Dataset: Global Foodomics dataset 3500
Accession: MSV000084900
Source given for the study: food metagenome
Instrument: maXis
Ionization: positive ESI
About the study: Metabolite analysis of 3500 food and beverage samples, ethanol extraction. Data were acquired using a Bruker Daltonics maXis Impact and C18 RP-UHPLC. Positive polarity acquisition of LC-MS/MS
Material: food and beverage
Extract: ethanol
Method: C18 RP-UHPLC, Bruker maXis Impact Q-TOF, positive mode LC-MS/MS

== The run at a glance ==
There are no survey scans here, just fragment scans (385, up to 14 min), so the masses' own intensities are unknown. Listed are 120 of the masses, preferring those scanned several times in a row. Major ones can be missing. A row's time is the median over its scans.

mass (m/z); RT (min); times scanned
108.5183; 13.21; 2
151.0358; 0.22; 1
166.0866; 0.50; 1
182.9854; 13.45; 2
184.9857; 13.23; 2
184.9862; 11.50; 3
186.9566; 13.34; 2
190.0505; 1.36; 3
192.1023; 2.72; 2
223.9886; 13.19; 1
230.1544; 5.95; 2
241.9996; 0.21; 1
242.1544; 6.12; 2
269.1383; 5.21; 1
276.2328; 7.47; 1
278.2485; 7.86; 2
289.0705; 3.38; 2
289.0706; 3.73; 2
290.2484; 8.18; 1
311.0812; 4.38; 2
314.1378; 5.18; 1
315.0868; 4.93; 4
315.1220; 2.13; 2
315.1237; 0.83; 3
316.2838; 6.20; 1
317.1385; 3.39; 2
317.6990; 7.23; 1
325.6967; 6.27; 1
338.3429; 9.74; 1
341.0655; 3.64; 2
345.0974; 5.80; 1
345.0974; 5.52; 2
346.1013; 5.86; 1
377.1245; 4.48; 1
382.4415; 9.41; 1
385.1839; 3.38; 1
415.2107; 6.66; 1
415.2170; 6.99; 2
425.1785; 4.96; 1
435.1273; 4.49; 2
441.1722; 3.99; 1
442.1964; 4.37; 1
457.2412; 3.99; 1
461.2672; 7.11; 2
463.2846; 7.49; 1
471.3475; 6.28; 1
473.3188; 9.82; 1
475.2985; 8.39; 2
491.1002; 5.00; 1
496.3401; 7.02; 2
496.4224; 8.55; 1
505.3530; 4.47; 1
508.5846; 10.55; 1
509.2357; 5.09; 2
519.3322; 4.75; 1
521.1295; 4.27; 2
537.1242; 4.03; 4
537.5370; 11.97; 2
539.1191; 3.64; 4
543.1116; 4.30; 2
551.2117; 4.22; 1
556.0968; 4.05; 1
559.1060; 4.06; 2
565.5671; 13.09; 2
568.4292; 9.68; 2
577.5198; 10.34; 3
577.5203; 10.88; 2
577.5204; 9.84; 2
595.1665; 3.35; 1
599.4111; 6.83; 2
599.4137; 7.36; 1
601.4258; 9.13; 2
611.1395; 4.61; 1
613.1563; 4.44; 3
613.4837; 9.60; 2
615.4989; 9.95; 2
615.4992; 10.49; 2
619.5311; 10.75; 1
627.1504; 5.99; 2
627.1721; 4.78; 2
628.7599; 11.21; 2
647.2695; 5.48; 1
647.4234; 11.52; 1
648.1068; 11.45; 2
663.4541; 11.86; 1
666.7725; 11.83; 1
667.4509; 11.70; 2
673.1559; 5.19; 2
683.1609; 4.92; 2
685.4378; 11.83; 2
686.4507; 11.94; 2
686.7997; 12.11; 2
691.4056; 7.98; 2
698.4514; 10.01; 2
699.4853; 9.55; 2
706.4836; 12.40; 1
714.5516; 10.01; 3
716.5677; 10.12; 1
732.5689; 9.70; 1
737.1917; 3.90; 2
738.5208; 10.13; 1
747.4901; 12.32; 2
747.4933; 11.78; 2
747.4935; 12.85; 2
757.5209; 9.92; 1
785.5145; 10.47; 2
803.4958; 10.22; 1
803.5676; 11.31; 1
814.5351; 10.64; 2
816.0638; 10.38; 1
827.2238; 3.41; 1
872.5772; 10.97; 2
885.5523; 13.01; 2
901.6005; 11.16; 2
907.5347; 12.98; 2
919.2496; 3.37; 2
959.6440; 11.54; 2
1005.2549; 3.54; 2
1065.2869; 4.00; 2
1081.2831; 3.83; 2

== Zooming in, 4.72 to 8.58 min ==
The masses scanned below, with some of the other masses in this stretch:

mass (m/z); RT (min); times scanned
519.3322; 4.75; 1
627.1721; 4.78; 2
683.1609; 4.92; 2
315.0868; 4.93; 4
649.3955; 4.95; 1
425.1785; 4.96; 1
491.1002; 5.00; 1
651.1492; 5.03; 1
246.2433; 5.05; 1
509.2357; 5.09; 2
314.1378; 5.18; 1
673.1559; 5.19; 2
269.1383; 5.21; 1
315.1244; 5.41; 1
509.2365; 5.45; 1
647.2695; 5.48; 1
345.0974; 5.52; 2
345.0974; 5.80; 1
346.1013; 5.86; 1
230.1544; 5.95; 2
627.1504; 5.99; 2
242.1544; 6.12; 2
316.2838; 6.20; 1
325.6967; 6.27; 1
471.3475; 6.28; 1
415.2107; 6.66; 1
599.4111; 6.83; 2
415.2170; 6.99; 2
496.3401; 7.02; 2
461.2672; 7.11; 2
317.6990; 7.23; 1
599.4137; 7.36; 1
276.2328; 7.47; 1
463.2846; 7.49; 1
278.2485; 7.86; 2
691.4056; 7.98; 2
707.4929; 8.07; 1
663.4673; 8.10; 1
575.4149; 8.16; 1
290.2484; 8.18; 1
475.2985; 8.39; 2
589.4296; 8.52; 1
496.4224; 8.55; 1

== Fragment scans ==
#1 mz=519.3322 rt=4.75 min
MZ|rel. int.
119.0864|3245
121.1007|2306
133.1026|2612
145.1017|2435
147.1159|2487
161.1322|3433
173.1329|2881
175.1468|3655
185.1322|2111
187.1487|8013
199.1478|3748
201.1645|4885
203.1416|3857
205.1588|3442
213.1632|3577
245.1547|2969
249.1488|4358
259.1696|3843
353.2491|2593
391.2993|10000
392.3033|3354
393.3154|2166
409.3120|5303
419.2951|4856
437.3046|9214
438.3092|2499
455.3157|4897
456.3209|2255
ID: [M+H]+ of C30H46O7; a weak lead is CC1(C)CCC2(C(=O)O)CCC3(C)C(=CCC4C5(C)CC(O)C(O)C(C)(C(=O)O)C5CCC43C)C2C1O or something close to it. Confidence 0.68. Class: Prenol lipids.
Annotated peaks: 119.0864: C9H11+; 121.1007: C9H13+; 145.1017: C11H13+; 161.1322: C12H17+; 173.1329: C13H17+; 185.1322: C14H17+; 187.1487: C14H19+; 199.1478: C15H19+; 201.1645: C15H21+; 205.1588: C14H21O+; 245.1547: C16H21O2+; 249.1488: C15H21O3+; 259.1696: C17H23O2+; 353.2491: C24H33O2+; 391.2993: C28H39O+; 393.3154: C28H41O+; 409.3120: C28H41O2+; 419.2951: C29H39O2+; 437.3046: C29H41O3+; 455.3157: C29H43O4+ (loss of CH2O2 + H2O)
Possible structures for C30H46O7 [M+H]+ (probability): CC1(C)CCC2(C(=O)O)CCC3(C)C(=CCC4C5(C)CC(O)C(O)C(C)(C(=O)O)C5CCC43C)C2C1O 11%; Corosin, CC1CCC2(C(=O)O)CCC3(C)C(=CCC4C5(C)CC(O)C(O)C(C)(C(=O)O)C5CCC43C)C2C1(C)O 4%; none of these 85%

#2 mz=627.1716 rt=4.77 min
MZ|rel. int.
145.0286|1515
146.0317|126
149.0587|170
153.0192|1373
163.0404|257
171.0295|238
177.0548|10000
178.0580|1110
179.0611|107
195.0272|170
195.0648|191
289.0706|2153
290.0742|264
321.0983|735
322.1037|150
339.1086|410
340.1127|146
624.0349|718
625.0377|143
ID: [M+H]+ of C31H30O14; a weak lead is COc1cc(C=CC(=O)OCC2OC(Oc3cc(O)c4c(c3)OC(c3ccc(O)c(O)c3)CC4=O)C(O)C(O)C2O)ccc1O or something close to it. Confidence 0.52. Class: Flavonoids.
Annotated peaks: 145.0286: C9H5O2+; 153.0192: C7H5O4+; 177.0548: C10H9O3+; 289.0706: C15H13O6+; 321.0983: C16H17O7+; 339.1086: C16H19O8+
Possible structures for C31H30O14 [M+H]+ (probability): COc1cc(C=CC(=O)OCC2OC(Oc3cc(O)c4c(c3)OC(c3ccc(O)c(O)c3)CC4=O)C(O)C(O)C2O)ccc1O 18%; none of these 82%

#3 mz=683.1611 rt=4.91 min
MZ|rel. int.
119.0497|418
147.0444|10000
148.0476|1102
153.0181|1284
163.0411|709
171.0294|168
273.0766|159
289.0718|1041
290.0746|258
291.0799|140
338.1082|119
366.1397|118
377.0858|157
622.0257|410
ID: Ion C33H31O16+, likely [M+H]+ of C33H30O16; structure open. Confidence 0.74.
Annotated peaks: 119.0497: C8H7O+; 147.0444: C9H7O2+; 153.0181: C7H5O4+; 289.0718: C15H13O6+
Possible structures for C33H30O16 [M+H]+ (probability): O=C(O)CC(=O)OCC1OC(Oc2cc(O)c3c(c2)OC(c2ccc(O)c(O)c2)CC3=O)C(OC(=O)C=Cc2ccc(O)cc2)C(O)C1O (in silico) 10%; O=C(O)CC(=O)OCC1OC(Oc2cc(O)c3c(c2)OC(c2ccc(O)c(O)c2)CC3=O)C(O)C(O)C1OC(=O)C=Cc1ccc(O)cc1 (in silico) 3%; none of these 87%

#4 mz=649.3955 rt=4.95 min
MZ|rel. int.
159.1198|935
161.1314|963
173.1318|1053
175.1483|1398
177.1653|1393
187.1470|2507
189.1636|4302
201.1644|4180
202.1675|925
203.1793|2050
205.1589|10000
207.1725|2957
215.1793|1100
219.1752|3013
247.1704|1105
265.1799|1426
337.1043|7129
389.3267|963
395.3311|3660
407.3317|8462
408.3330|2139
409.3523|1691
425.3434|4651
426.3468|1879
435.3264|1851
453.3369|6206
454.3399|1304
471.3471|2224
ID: Ion C36H57O10+, likely [M+H]+ of C36H56O10; structure open. Confidence 0.77. Class: Prenol lipids.
Annotated peaks: 175.1483: C13H19+; 189.1636: C14H21+; 201.1644: C15H21+; 203.1793: C15H23+; 205.1589: C14H21O+; 215.1793: C16H23+; 219.1752: C15H23O+; 247.1704: C16H23O2+; 265.1799: C16H25O3+; 389.3267: C22H45O5+; 395.3311: C28H43O+; 407.3317: C29H43O+; 425.3434: C29H45O2+; 435.3264: C30H43O2+; 453.3369: C30H45O3+; 471.3471: C30H47O4+

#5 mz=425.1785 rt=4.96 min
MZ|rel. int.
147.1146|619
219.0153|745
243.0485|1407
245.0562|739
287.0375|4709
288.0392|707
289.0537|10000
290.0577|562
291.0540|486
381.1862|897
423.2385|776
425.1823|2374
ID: Ion C19H30NaO9+, likely [M+Na]+ of C19H30O9; structure open. Confidence 0.94.
Annotated peaks: 243.0485: C8H12NaO7+; 287.0375: C9H12NaO9+; 289.0537: C9H14NaO9+; 425.1823: C19H30NaO9+ (precursor)
Possible structures for C19H30O9 [M+Na]+ (probability): C=CC(C)(CCC=C(C)C)OC1OC(COC(=O)CC(=O)O)C(O)C(O)C1O 49%; CC(C)=CCCC(C)=CCOC1OC(COC(=O)CC(=O)O)C(O)C(O)C1O 18%; none of these 33%

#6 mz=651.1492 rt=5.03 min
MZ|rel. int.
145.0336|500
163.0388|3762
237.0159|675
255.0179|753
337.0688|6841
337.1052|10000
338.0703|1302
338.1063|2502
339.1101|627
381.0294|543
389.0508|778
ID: Ion formula probably C34H28NaO12+. This scan alone may not settle the call. Confidence 0.74.
Annotated peaks: 163.0388: C9H7O3+; 337.0688: C17H14NaO6+; 337.1052: C18H18NaO5+; 389.0508: C18H13O10+

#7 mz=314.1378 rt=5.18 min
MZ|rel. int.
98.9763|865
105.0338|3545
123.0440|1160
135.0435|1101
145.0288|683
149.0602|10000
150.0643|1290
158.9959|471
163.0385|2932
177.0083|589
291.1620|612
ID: No confident formula. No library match.

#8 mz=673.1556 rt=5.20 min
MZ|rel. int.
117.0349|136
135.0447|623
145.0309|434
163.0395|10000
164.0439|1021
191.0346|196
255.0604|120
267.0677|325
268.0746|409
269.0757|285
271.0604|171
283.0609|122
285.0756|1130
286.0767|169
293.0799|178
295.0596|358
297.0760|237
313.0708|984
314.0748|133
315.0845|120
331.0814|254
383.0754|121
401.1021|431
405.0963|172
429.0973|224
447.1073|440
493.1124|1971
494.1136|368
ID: Ion C35H29O14+, likely [M+H]+ of C35H28O14; structure open. Confidence 0.92.
Annotated peaks: 135.0447: C8H7O2+; 163.0395: C9H7O3+; 285.0756: C16H13O5+; 313.0708: C17H13O6+; 401.1021: C24H17O6+; 447.1073: C25H19O8+; 493.1124: C26H21O10+
Possible structures for C35H28O14 [M+H]+ (probability): O=C(C=Cc1ccc(O)c(O)c1)OC(Cc1ccc(O)c2c1C(C(=O)OC=Cc1ccc(O)c(O)c1)C(c1ccc(O)c(O)c1)O2)C(=O)O (in silico) 11%; none of these 89%

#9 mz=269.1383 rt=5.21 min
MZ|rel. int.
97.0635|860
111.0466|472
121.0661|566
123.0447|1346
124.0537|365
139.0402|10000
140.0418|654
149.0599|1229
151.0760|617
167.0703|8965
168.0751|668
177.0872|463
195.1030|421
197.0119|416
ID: Ion C14H21O5+, likely [M+H]+ of C14H20O5; structure open. This scan alone may not settle the call. Confidence 0.85.
Annotated peaks: 121.0661: C8H9O+; 123.0447: C7H7O2+; 139.0402: C7H7O3+; 149.0599: C9H9O2+; 151.0760: C9H11O2+; 167.0703: C9H11O3+; 195.1030: C11H15O3+ (loss of C3H6O2)
Possible structures for C14H20O5 [M+H]+ (probability): 3-(3,4,5-trimethoxyphenyl)propyl acetate, COc1cc(CCCOC(C)=O)cc(OC)c1OC 48%; CCC(OC(C)=O)c1cc(OC)c(OC)c(OC)c1 3%; none of these 49%

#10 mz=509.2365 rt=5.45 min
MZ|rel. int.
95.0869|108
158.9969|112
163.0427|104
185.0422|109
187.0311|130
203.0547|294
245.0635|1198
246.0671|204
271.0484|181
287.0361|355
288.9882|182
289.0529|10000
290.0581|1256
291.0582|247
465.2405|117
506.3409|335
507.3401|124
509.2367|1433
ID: Ion C24H38NaO10+, likely [M+Na]+ of C24H38O10; structure open. This scan alone may not settle the call. Confidence 0.83.
Annotated peaks: 245.0635: C8H14NaO7+; 289.0529: C9H14NaO9+; 509.2367: C24H38NaO10+ (precursor)

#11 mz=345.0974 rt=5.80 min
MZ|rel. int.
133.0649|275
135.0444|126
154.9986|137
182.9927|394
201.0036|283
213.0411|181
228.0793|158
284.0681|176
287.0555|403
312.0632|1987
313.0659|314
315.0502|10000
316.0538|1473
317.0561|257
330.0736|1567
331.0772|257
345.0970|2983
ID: Level 2: Nevadensin | C18H16O7 | [M+H]+ | COc1ccc(-c2cc(=O)c3c(O)c(OC)c(O)c(OC)c3o2)cc1 Stereochemistry is not determined. Class: Phenylpropanoids and polyketides > Flavonoids.
Annotated peaks: 133.0649: C9H9O+; 135.0444: C8H7O2+; 201.0036: C7H5O7+; 287.0555: C15H11O6+ (loss of C3H6O); 312.0632: C17H12O6+•; 315.0502: C16H11O7+ (loss of C2H6); 330.0736: C17H14O7+•; 345.0970: C18H17O7+ (precursor)

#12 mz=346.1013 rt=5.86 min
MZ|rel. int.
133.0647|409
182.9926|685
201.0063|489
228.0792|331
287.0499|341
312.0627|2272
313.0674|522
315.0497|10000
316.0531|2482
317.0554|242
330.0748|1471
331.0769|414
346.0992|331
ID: Tentatively Nevadensin, COc1ccc(-c2cc(=O)c3c(O)c(OC)c(O)c(OC)c3o2)cc1 (C18H16O7, [M+H]+). The selected precursor is its M+1 isotope peak. Confidence 0.60.

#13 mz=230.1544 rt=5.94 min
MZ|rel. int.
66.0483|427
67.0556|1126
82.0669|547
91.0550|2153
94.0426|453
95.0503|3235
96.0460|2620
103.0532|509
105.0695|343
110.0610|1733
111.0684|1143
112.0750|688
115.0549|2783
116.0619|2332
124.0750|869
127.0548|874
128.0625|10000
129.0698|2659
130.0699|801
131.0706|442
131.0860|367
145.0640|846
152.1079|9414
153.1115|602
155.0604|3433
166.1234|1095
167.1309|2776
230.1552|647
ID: Likely the lipid FA 11:6 amide of isobutylamine (C15H19NO, [M+H]+). Confidence 0.77.
Annotated peaks: 91.0550: C7H7+; 95.0503: C6H7O+; 110.0610: C6H8NO+; 112.0750: C6H10NO+; 115.0549: C9H7+; 116.0619: C9H8+•; 127.0548: C10H7+; 128.0625: C10H8+•; 129.0698: C10H9+; 152.1079: C9H14NO+ (loss of C6H6); 166.1234: C10H16NO+ (loss of C5H4); 230.1552: C15H20NO+ (precursor)

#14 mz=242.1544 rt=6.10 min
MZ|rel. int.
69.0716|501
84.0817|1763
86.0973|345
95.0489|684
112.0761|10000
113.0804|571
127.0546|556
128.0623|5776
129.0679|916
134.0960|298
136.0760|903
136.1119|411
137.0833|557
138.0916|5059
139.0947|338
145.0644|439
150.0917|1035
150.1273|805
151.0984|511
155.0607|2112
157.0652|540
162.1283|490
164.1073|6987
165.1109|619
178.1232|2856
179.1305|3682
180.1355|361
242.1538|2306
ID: The ion is C16H20NO+. Confidence 0.98. Class: Piperidines.
Annotated peaks: 84.0817: C5H10N+; 95.0489: C6H7O+; 112.0761: C6H10NO+; 127.0546: C10H7+; 128.0623: C10H8+•; 136.0760: C8H10NO+; 136.1119: C9H14N+; 138.0916: C8H12NO+; 145.0644: C10H9O+ (loss of C6H11N); 150.0917: C9H12NO+ (loss of C7H8); 150.1273: C10H16N+ (loss of C6H4O); 162.1283: C11H16N+ (loss of C5H4O); 164.1073: C10H14NO+ (loss of C6H6); 178.1232: C11H16NO+ (loss of C5H4); 179.1305: C11H17NO+•; 242.1538: C16H20NO+ (precursor)

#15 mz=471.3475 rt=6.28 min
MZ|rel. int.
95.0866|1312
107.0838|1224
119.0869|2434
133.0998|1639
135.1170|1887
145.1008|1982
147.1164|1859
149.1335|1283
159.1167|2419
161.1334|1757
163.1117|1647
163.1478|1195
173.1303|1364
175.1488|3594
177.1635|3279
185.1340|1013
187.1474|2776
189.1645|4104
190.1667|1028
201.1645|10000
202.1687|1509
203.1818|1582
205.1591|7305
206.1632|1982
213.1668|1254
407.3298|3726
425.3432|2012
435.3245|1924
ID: The ion is C30H47O4+. Confidence 1.00. Class: Prenol lipids.
Annotated peaks: 95.0866: C7H11+; 135.1170: C10H15+; 145.1008: C11H13+; 147.1164: C11H15+; 149.1335: C11H17+; 159.1167: C12H15+; 161.1334: C12H17+; 163.1117: C11H15O+; 163.1478: C12H19+; 175.1488: C13H19+; 177.1635: C13H21+; 189.1645: C14H21+; 201.1645: C15H21+; 205.1591: C14H21O+; 425.3432: C29H45O2+ (loss of CH2O2)

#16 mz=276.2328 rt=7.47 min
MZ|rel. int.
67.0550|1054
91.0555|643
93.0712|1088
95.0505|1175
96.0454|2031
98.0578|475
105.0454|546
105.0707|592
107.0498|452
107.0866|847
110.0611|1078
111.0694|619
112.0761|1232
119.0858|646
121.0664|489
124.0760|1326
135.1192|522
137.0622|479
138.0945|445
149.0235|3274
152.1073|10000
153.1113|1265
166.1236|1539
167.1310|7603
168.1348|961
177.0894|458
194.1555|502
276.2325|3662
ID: Small ions: 166.1236 C10H16NO+, 152.1073 C9H14NO+, 124.0760 C7H10NO+, 119.0858 C9H11+, 112.0761 C6H10NO+, 105.0707 C8H9+, 67.0550 C5H7+. No confident formula. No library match.

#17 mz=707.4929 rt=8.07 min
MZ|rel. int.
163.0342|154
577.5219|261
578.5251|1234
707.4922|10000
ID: The ion is C35H72NaO12+. This ion alone may not settle the call.

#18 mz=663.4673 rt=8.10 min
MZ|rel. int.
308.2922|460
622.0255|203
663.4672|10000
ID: Ion formula probably C33H68NaO11+. This ion alone may not settle the call.

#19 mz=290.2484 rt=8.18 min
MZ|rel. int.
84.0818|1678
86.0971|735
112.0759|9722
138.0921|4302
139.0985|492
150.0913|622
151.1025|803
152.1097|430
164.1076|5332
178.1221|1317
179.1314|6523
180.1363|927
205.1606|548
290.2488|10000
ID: Tentatively the lipid FA 14:3 amide of piperidine (C19H31NO, [M+H]+). Confidence 0.54.
Annotated peaks: 84.0818: C5H10N+; 86.0971: C5H12N+; 112.0759: C6H10NO+; 138.0921: C8H12NO+; 150.0913: C9H12NO+; 164.1076: C10H14NO+; 179.1314: C11H17NO+•; 290.2488: C19H32NO+ (precursor)

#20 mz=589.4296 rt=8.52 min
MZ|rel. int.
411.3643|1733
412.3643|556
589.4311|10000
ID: Ion formula probably C30H62NaO9+. This ion alone may not settle the call.

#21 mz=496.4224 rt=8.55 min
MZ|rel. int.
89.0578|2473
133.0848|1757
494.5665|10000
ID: Ion formula probably C26H58NO7+. This scan alone may not settle the call. Much of the strong signal is not assigned to this ion.

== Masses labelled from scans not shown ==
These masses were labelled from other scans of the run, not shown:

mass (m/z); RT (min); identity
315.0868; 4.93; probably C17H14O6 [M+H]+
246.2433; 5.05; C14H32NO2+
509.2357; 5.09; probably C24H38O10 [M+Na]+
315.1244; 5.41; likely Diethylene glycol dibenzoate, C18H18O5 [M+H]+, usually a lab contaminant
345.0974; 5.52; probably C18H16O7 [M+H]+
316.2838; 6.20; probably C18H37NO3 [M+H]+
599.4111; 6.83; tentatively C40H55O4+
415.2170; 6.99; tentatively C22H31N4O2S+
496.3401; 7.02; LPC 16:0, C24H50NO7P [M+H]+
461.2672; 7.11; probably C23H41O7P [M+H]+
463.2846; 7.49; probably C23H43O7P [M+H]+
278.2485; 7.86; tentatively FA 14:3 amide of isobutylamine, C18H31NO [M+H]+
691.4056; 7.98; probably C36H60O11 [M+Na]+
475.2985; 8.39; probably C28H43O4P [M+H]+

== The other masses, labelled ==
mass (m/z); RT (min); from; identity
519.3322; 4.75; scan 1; tentatively CC1(C)CCC2(C(=O)O)CCC3(C)C(=CCC4C5(C)CC(O)C(O)C(C)(C(=O)O)C5CCC43C)C2C1O or an isomer, C30H46O7 [M+H]+
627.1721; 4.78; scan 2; tentatively COc1cc(C=CC(=O)OCC2OC(Oc3cc(O)c4c(c3)OC(c3ccc(O)c(O)c3)CC4=O)C(O)C(O)C2O)ccc1O or an isomer, C31H30O14 [M+H]+
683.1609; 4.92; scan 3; probably C33H30O16 [M+H]+
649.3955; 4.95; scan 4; probably C36H56O10 [M+H]+
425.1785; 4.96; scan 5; probably C19H30O9 [M+Na]+
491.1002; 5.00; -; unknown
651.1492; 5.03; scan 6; tentatively C34H28NaO12+
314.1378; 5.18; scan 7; unknown
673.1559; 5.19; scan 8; probably C35H28O14 [M+H]+
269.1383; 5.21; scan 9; probably C14H20O5 [M+H]+
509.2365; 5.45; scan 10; probably C24H38O10 [M+Na]+
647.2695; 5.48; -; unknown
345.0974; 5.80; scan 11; putatively Nevadensin, C18H16O7 [M+H]+
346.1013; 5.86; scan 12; perhaps an isotope peak of C18H17O7+
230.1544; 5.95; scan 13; likely FA 11:6 amide of isobutylamine, C15H19NO [M+H]+
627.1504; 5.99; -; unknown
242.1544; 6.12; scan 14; C16H20NO+
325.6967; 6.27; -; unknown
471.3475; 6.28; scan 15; C30H47O4+
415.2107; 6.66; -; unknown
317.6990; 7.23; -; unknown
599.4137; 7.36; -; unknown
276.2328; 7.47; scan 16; unknown
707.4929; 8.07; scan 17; probably C35H72NaO12+
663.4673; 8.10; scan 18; tentatively C33H68NaO11+
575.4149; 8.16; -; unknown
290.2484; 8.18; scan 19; tentatively FA 14:3 amide of piperidine, C19H31NO [M+H]+
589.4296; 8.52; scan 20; tentatively C30H62NaO9+
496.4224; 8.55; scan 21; tentatively C26H58NO7+ (the spectrum may be mixed)